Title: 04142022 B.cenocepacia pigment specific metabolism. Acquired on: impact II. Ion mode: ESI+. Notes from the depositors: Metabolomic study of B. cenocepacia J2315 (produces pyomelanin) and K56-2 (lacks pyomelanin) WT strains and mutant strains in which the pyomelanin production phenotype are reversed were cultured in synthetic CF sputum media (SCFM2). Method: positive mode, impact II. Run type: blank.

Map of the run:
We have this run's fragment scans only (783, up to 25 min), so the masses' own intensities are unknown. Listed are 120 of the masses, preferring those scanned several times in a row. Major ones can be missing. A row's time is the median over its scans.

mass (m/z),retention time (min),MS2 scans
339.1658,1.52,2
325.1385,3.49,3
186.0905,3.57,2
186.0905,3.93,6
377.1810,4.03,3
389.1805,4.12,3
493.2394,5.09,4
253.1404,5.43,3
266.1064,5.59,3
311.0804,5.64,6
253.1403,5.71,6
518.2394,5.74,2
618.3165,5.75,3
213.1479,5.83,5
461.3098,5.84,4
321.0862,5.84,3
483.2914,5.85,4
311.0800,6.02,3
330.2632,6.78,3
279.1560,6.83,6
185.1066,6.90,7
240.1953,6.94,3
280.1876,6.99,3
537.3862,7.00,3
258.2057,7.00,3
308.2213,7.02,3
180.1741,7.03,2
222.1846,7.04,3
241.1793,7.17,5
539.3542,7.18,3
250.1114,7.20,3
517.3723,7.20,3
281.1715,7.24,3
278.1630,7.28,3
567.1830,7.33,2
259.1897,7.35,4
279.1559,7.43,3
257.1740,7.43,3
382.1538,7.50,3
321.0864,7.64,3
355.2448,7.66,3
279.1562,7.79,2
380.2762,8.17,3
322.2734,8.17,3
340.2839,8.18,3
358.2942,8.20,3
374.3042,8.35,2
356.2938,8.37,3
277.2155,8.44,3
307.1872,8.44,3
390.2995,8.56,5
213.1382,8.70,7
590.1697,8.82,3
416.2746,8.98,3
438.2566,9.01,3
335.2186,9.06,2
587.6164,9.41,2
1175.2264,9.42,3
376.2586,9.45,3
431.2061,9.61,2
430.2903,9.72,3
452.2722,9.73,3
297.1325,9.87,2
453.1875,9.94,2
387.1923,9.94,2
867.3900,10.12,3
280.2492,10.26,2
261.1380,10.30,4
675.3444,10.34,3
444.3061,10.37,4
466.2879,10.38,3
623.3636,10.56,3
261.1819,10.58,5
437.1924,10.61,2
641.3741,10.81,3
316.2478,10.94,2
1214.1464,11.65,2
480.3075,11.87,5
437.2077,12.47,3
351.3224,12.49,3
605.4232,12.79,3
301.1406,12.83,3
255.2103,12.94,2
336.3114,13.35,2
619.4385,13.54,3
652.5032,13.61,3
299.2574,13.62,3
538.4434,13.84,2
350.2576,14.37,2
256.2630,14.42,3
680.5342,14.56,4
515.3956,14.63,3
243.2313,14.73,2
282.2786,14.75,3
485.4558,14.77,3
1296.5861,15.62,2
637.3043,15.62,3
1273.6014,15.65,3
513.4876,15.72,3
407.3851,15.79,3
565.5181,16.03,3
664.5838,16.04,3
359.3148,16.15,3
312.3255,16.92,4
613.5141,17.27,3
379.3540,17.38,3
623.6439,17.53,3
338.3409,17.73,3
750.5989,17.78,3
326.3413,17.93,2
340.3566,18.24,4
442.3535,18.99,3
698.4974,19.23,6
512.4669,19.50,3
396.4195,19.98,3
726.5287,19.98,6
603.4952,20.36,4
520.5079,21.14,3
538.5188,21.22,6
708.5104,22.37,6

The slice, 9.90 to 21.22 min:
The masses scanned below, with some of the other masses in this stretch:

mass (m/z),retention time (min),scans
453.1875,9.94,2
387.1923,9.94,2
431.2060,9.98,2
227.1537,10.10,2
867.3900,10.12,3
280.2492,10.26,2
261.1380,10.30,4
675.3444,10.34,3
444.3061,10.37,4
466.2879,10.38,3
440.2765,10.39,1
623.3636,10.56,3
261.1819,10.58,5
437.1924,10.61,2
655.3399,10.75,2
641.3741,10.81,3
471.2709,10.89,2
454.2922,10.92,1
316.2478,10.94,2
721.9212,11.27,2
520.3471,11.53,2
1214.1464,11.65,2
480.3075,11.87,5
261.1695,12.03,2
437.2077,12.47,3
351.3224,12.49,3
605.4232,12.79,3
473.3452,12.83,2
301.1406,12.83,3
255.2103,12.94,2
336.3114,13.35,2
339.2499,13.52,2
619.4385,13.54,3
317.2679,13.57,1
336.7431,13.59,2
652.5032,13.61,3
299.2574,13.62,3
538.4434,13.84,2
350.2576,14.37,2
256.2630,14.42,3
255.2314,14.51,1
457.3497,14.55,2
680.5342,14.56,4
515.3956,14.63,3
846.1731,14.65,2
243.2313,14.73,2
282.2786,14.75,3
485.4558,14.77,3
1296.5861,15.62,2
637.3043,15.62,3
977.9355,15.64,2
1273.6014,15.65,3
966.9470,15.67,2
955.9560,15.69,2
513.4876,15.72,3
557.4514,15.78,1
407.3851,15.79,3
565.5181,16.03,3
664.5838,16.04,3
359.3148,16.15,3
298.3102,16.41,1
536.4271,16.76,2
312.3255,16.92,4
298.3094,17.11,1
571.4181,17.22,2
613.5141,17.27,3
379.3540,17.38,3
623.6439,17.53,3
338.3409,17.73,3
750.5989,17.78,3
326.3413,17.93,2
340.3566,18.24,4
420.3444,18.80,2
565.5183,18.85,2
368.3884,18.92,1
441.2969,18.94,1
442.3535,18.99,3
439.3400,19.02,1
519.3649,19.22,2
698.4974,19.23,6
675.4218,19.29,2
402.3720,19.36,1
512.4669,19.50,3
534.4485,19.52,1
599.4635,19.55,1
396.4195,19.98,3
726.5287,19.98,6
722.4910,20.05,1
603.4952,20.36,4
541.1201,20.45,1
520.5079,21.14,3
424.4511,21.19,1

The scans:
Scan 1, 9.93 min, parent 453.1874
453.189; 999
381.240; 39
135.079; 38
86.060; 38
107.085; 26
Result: Ion formula C24H30NaO7+; adduct and structure open. Another ion of the same compound would help confirm this.

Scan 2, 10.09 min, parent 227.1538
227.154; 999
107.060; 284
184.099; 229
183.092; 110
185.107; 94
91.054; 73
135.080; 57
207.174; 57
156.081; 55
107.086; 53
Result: Neutral losses: C3H6 to 185.107. Assigned product ions: 185.107 C12H13N2+, 156.081 C11H10N+, 107.060 C6H7N2+, 91.054 C7H7+. Likely N-Isopropyl-N-phenyl-p-phenylenediamine, CC(C)Nc1ccc(Nc2ccccc2)cc1 (C15H18N2, [M+H]+).
Possible structures for C15H18N2 [M+H]+ (probability): N-Isopropyl-N-phenyl-p-phenylenediamine, CC(C)Nc1ccc(Nc2ccccc2)cc1 0.88 | something else 0.12

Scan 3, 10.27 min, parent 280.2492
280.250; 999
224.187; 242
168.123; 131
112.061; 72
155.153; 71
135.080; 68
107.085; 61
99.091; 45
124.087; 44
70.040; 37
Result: Fragment formulas: 224.187 C11H22N5+, 168.123 C7H14N5+. C15H30N5+; most likely C15H29N5 as [M+H]+. No structure assigned. Class: Organonitrogen compounds.

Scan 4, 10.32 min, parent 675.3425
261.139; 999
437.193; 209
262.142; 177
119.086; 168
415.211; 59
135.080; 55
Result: Fragments with one fitting formula: 135.080 C9H11O+, 119.086 C9H11+.

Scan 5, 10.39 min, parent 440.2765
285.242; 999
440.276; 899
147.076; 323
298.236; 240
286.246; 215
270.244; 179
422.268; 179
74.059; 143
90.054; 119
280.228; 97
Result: Fragments with one fitting formula: 147.076 C5H11N2O3+, 90.054 C3H8NO2+, 74.059 C3H8NO+.

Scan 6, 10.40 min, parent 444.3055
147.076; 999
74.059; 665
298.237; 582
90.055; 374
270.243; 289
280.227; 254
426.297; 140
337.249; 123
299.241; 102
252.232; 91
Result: Fragments: 298.237 C17H32NO3+, 147.076 C5H11N2O3+, 74.059 C3H8NO+. C22H42N3O6+; most likely C22H41N3O6 as [M+H]+. No structure assigned.

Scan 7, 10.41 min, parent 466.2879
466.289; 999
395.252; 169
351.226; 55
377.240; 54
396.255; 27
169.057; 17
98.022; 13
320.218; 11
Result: Comes out with scan 6, and the two masses fit one molecule, C22H41N3O6, as [M+H]+ there and [M+Na]+ here. So this ion is probably C22H41N3NaO6+.

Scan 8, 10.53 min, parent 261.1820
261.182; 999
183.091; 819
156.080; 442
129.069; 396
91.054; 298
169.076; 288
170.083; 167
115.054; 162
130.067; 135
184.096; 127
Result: No confident match or formula.

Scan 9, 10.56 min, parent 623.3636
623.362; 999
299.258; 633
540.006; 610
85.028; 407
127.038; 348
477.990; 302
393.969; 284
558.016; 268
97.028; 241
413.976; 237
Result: Neutral losses: C12H20O10 to 299.258. Fragments with one fitting formula: 127.038 C6H7O3+, 97.028 C5H5O2+, 85.028 C4H5O2+.

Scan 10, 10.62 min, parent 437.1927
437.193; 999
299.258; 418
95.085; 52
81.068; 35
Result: Tentative composition C24H30NaO6+.

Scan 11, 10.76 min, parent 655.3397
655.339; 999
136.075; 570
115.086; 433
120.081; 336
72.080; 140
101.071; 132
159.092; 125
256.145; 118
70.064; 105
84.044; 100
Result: Fragments with one fitting formula: 159.092 C10H11N2+, 136.075 C8H10NO+, 120.081 C8H10N+, 115.086 C5H11N2O+, 101.071 C4H9N2O+.

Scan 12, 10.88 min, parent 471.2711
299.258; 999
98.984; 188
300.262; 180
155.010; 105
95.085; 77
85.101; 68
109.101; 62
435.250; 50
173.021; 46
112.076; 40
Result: Assigned ions: 155.010 C3H8O5P+, 98.984 H4O4P+, 95.085 C7H11+. Ion formula C21H44O9P+; adduct and structure open.

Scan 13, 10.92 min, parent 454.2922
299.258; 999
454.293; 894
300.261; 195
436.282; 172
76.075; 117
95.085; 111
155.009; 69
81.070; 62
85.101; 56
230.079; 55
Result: Fragments: 436.282 C21H43NO6P+, 299.258 C18H35O3+. C21H45NO7P+; most likely C21H44NO7P as [M+H]+. No structure assigned.
Possible structures for C21H44NO7P [M+H]+ (probability): CCC(C)CCCCCCCCCCC(=O)OCC(O)COP(=O)(O)OCCNC 0.33 | CCCCCCCCCCCCCCC(=O)OCC(O)COP(=O)(O)OCCNC (in silico) 0.13 | something else 0.54

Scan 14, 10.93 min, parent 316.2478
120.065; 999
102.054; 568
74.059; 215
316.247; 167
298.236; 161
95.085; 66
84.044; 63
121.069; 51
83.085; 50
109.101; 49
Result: Fragment formulas: 298.236 C17H32NO3+, 120.065 C4H10NO3+, 102.054 C4H8NO2+, 95.085 C7H11+, 84.044 C4H6NO+, 74.059 C3H8NO+. Ion formula C17H34NO4+; adduct and structure open. Class: Carboxylic acids and derivatives.

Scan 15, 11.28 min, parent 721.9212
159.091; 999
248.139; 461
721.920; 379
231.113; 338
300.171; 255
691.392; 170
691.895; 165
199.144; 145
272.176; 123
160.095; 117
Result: Fragments with one fitting formula: 159.091 C10H11N2+.

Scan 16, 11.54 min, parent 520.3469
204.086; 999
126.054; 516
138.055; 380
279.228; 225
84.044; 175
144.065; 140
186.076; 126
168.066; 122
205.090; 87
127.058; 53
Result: Fragments with one fitting formula: 168.066 C8H10NO3+, 144.065 C6H10NO3+, 138.055 C7H8NO2+, 126.054 C6H8NO2+, 84.044 C4H6NO+.

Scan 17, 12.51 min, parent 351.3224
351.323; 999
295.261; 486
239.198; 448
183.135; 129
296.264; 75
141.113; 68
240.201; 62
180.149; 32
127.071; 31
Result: Peaks explained: 183.135 C7H15N6+, 180.149 C10H18N3+, 141.113 C6H13N4+. C19H39N6+; most likely C19H38N6 as [M+H]+. No structure assigned.

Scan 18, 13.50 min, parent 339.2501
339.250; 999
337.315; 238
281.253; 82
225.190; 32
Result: Ion formula C18H36NaO4+; adduct and structure open. Another ion of the same compound would help confirm this.

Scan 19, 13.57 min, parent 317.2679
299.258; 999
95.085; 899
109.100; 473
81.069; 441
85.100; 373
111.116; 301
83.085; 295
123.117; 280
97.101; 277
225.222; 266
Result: Fragment formulas: 299.258 C18H35O3+, 109.100 C8H13+, 95.085 C7H11+. [M+H]+ of MG 15:0, C18H36O4.

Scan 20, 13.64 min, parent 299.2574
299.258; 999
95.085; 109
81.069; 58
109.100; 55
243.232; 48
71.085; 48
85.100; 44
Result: Comes out with scan 19, and together they fit one molecule, C18H36O4, as [M+H]+ there and [M+H-H2O]+ here. Fragments: 243.232 C15H31O2+, 109.100 C8H13+, 95.085 C7H11+, 85.100 C6H13+, 81.069 C6H9+, 71.085 C5H11+. Tentatively the lipid MG 15:0 (C18H36O4, [M+H-H2O]+).

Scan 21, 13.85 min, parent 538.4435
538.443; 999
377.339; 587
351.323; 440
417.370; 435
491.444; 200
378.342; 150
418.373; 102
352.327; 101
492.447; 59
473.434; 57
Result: Ranked ion formulas (unconfirmed): C32H60NO5+ 0.23.

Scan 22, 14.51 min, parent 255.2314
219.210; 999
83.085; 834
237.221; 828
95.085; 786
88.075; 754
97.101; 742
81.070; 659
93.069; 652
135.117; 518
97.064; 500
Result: Neutral losses: H2O to 237.221, 2 H2O to 219.210. C16H31O2+; most likely C16H30O2 as [M+H]+. No structure assigned.
Possible structures for C16H30O2 [M+H]+ (probability): 5-hexadecanolide, CCCCCCCCCCCC1CCCC(=O)O1 0.08 | 5-Dodecyldihydro-2(3H)-furanone, CCCCCCCCCCCCC1CCC(=O)O1 0.04 | 6-isopentyl-9-methyl-5-decenoic acid, CC(C)CCC(=CCCCC(=O)O)CCC(C)C 0.03 | something else 0.85

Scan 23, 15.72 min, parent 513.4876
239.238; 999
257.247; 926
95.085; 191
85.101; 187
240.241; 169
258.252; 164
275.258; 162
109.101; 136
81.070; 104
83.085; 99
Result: Ion formula C32H65O4+; adduct and structure open. Class: Fatty Acyls.

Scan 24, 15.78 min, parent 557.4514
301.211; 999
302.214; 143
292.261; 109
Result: Tentative composition C31H61N2O6+.

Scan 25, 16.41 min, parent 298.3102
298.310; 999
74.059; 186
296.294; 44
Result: Ion formula C19H40NO+; adduct and structure open.

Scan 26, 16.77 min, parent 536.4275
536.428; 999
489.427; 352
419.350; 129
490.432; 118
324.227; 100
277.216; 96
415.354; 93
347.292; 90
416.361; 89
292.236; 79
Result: Tentative composition C30H59NNaO5+. Another ion of the same compound would help confirm this.

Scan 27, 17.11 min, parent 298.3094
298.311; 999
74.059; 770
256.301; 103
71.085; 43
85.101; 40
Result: Assigned ions: 74.059 C3H8NO+, 71.085 C5H11+. C19H40NO+; most likely C19H39NO as [M+H]+. No structure assigned.

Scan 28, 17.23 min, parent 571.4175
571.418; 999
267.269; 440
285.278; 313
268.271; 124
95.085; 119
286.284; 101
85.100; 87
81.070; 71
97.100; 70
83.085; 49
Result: Fragments with one fitting formula: 97.100 C7H13+, 95.085 C7H11+, 85.100 C6H13+, 83.085 C6H11+, 81.070 C6H9+.

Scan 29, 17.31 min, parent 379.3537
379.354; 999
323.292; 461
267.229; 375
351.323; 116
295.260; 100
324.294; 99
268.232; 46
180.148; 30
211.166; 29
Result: Neutral losses: C2H4 to 351.323, C4H8 to 323.292. Assigned product ions: 351.323 C19H39N6+, 323.292 C17H35N6+, 267.229 C13H27N6+. C21H43N6+; most likely C21H42N6 as [M+H]+. No structure assigned.
Possible structures for C21H42N6 [M+H]+ (probability): CCCCN(CC)c1nc(N(CC)CC)nc(N(CCCC)CCCC)n1 (in silico) 0.17 | CCCCN(CCCC)c1nc(N(CC)CC)nc(N(CCC)CCC)n1 0.07 | something else 0.76

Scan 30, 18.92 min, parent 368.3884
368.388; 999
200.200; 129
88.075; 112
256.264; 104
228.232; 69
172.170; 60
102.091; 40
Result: Tentative composition C24H50NO+. A better scan would help confirm this.
Possible structures for C24H50NO [M]+ (probability): cethexonium, CCCCCCCCCCCCCCCC[N+](C)(C)C1CCCCC1O 0.26 | something else 0.74

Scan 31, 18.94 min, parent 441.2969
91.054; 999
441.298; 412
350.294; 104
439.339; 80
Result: Tentative composition C26H42NaO4+. Another ion of the same compound would help confirm this.

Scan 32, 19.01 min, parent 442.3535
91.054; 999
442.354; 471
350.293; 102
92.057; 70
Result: Fragments with one fitting formula: 91.054 C7H7+.

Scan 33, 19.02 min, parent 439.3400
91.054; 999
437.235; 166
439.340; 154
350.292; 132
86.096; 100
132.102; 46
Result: Fragments with one fitting formula: 91.054 C7H7+, 86.096 C5H12N+.

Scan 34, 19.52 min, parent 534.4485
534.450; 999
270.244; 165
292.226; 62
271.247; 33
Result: Tentative composition C31H61NNaO4+. Another ion of the same compound would help confirm this.

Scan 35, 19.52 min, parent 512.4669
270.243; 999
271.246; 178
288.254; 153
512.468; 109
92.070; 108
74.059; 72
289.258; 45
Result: Fragments: 270.243 C16H32NO2+, 92.070 C3H10NO2+. Tentative composition C31H62NO4+.

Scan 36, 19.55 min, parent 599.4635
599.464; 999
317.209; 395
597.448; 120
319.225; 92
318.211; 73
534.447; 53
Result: Tentative composition C36H64NaO5+. A better scan would help confirm this.

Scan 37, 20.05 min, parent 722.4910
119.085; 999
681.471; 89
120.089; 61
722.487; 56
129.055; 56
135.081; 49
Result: Fragments with one fitting formula: 129.055 C6H9O3+, 119.085 C9H11+.

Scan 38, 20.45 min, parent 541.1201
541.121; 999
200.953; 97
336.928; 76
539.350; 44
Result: Reads as siloxane background ion. A better scan would help confirm this.

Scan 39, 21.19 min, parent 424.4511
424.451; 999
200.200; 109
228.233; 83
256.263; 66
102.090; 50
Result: Assigned product ions: 256.263 C16H34NO+, 200.200 C12H26NO+, 102.090 C5H12NO+. [M+H]+ of C28H57NO; a weak lead is N-hexadecyldodecanamide, CCCCCCCCCCCCCCCCNC(=O)CCCCCCCCCCC or something close to it.
Possible structures for C28H57NO [M+H]+ (probability): N-hexadecyldodecanamide, CCCCCCCCCCCCCCCCNC(=O)CCCCCCCCCCC 0.38 | N-dodecylhexadecanamide, CCCCCCCCCCCCCCCC(=O)NCCCCCCCCCCCC 0.23 | N-tetradecyltetradecanamide, CCCCCCCCCCCCCCNC(=O)CCCCCCCCCCCCC 0.22 | something else 0.17

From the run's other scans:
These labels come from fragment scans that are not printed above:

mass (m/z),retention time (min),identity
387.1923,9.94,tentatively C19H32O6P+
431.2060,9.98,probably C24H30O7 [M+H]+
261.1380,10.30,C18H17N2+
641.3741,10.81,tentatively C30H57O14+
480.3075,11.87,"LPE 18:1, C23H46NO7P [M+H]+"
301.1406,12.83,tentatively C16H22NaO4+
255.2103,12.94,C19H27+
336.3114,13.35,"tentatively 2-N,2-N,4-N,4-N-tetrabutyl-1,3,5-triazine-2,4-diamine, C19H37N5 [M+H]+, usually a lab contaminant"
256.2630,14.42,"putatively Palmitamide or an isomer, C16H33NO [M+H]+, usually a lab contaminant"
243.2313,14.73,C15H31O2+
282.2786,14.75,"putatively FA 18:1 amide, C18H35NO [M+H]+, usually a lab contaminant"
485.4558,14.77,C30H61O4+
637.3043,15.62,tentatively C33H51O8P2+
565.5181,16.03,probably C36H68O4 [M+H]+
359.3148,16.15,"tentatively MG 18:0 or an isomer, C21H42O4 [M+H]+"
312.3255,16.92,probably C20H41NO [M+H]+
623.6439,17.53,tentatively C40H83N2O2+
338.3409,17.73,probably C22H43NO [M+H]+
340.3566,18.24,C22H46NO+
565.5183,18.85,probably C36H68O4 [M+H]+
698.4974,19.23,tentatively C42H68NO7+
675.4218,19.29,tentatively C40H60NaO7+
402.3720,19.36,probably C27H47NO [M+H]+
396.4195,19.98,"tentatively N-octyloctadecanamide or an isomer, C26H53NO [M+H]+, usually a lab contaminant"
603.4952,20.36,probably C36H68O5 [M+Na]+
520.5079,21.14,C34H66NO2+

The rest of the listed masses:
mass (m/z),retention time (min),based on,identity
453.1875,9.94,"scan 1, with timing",probably [M+Na]+ of the molecule that gives 431.2060 (C24H30O7)
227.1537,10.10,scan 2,"likely N-Isopropyl-N-phenyl-p-phenylenediamine, C15H18N2 [M+H]+, usually a lab contaminant"
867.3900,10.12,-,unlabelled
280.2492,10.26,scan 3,probably C15H29N5 [M+H]+
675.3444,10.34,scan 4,unlabelled
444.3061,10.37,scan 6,probably C22H41N3O6 [M+H]+
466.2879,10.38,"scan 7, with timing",probably [M+Na]+ of the molecule that gives 444.3061 (C22H41N3O6)
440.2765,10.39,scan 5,unlabelled
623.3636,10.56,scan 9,unlabelled
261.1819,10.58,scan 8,unlabelled
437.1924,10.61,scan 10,tentatively C24H30NaO6+
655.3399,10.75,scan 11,unlabelled
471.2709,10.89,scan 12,probably C21H44O9P+
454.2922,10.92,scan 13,probably C21H44NO7P [M+H]+
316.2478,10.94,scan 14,C17H34NO4+
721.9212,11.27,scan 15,unlabelled
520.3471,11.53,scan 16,unlabelled
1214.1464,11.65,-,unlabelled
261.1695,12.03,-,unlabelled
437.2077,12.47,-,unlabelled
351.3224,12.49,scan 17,probably C19H38N6 [M+H]+
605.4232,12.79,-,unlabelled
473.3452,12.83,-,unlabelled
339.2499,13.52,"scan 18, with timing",probably [M+Na]+ of the molecule that gives 317.2679 (MG 15:0)
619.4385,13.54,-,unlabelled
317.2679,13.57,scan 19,"MG 15:0, C18H36O4 [M+H]+"
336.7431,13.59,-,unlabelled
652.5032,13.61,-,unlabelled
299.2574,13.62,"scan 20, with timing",probably [M+H-H2O]+ of the molecule that gives 317.2679 (MG 15:0)
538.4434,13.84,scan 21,unlabelled
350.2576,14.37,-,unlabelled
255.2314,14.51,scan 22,probably C16H30O2 [M+H]+
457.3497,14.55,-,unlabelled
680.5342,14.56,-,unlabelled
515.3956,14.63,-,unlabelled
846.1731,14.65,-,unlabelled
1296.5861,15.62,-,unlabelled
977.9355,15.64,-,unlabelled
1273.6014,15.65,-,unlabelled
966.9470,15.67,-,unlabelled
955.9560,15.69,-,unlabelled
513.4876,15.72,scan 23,C32H65O4+
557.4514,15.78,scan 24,tentatively C31H61N2O6+
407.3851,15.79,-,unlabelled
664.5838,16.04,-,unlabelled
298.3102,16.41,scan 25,C19H40NO+
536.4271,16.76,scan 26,tentatively C30H59NNaO5+
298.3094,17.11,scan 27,probably C19H39NO [M+H]+
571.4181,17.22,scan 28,unlabelled
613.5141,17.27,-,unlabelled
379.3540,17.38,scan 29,probably C21H42N6 [M+H]+
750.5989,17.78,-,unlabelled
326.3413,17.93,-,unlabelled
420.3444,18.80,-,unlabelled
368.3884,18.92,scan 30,tentatively C24H50NO+
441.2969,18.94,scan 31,tentatively C26H42NaO4+
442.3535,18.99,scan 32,unlabelled
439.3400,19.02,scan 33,unlabelled
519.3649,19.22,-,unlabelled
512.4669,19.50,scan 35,tentatively C31H62NO4+
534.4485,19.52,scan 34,tentatively C31H61NNaO4+
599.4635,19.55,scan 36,tentatively C36H64NaO5+
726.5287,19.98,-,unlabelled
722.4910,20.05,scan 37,unlabelled
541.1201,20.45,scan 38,probably a siloxane background ion
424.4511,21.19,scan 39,"tentatively N-hexadecyldodecanamide or an isomer, C28H57NO [M+H]+"

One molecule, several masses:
- At 9.98 min, 2 masses probably come from one molecule, C24H30O7: 431.2060 [M+H]+ and 453.1875 [M+Na]+.
- At 10.37 min, 2 masses probably come from one molecule, C22H41N3O6: 444.3061 [M+H]+ and 466.2879 [M+Na]+.
- At 13.57 min, 3 masses probably come from one molecule, MG 15:0 (C18H36O4): 317.2679 [M+H]+, 339.2499 [M+Na]+ and 299.2574 [M+H-H2O]+.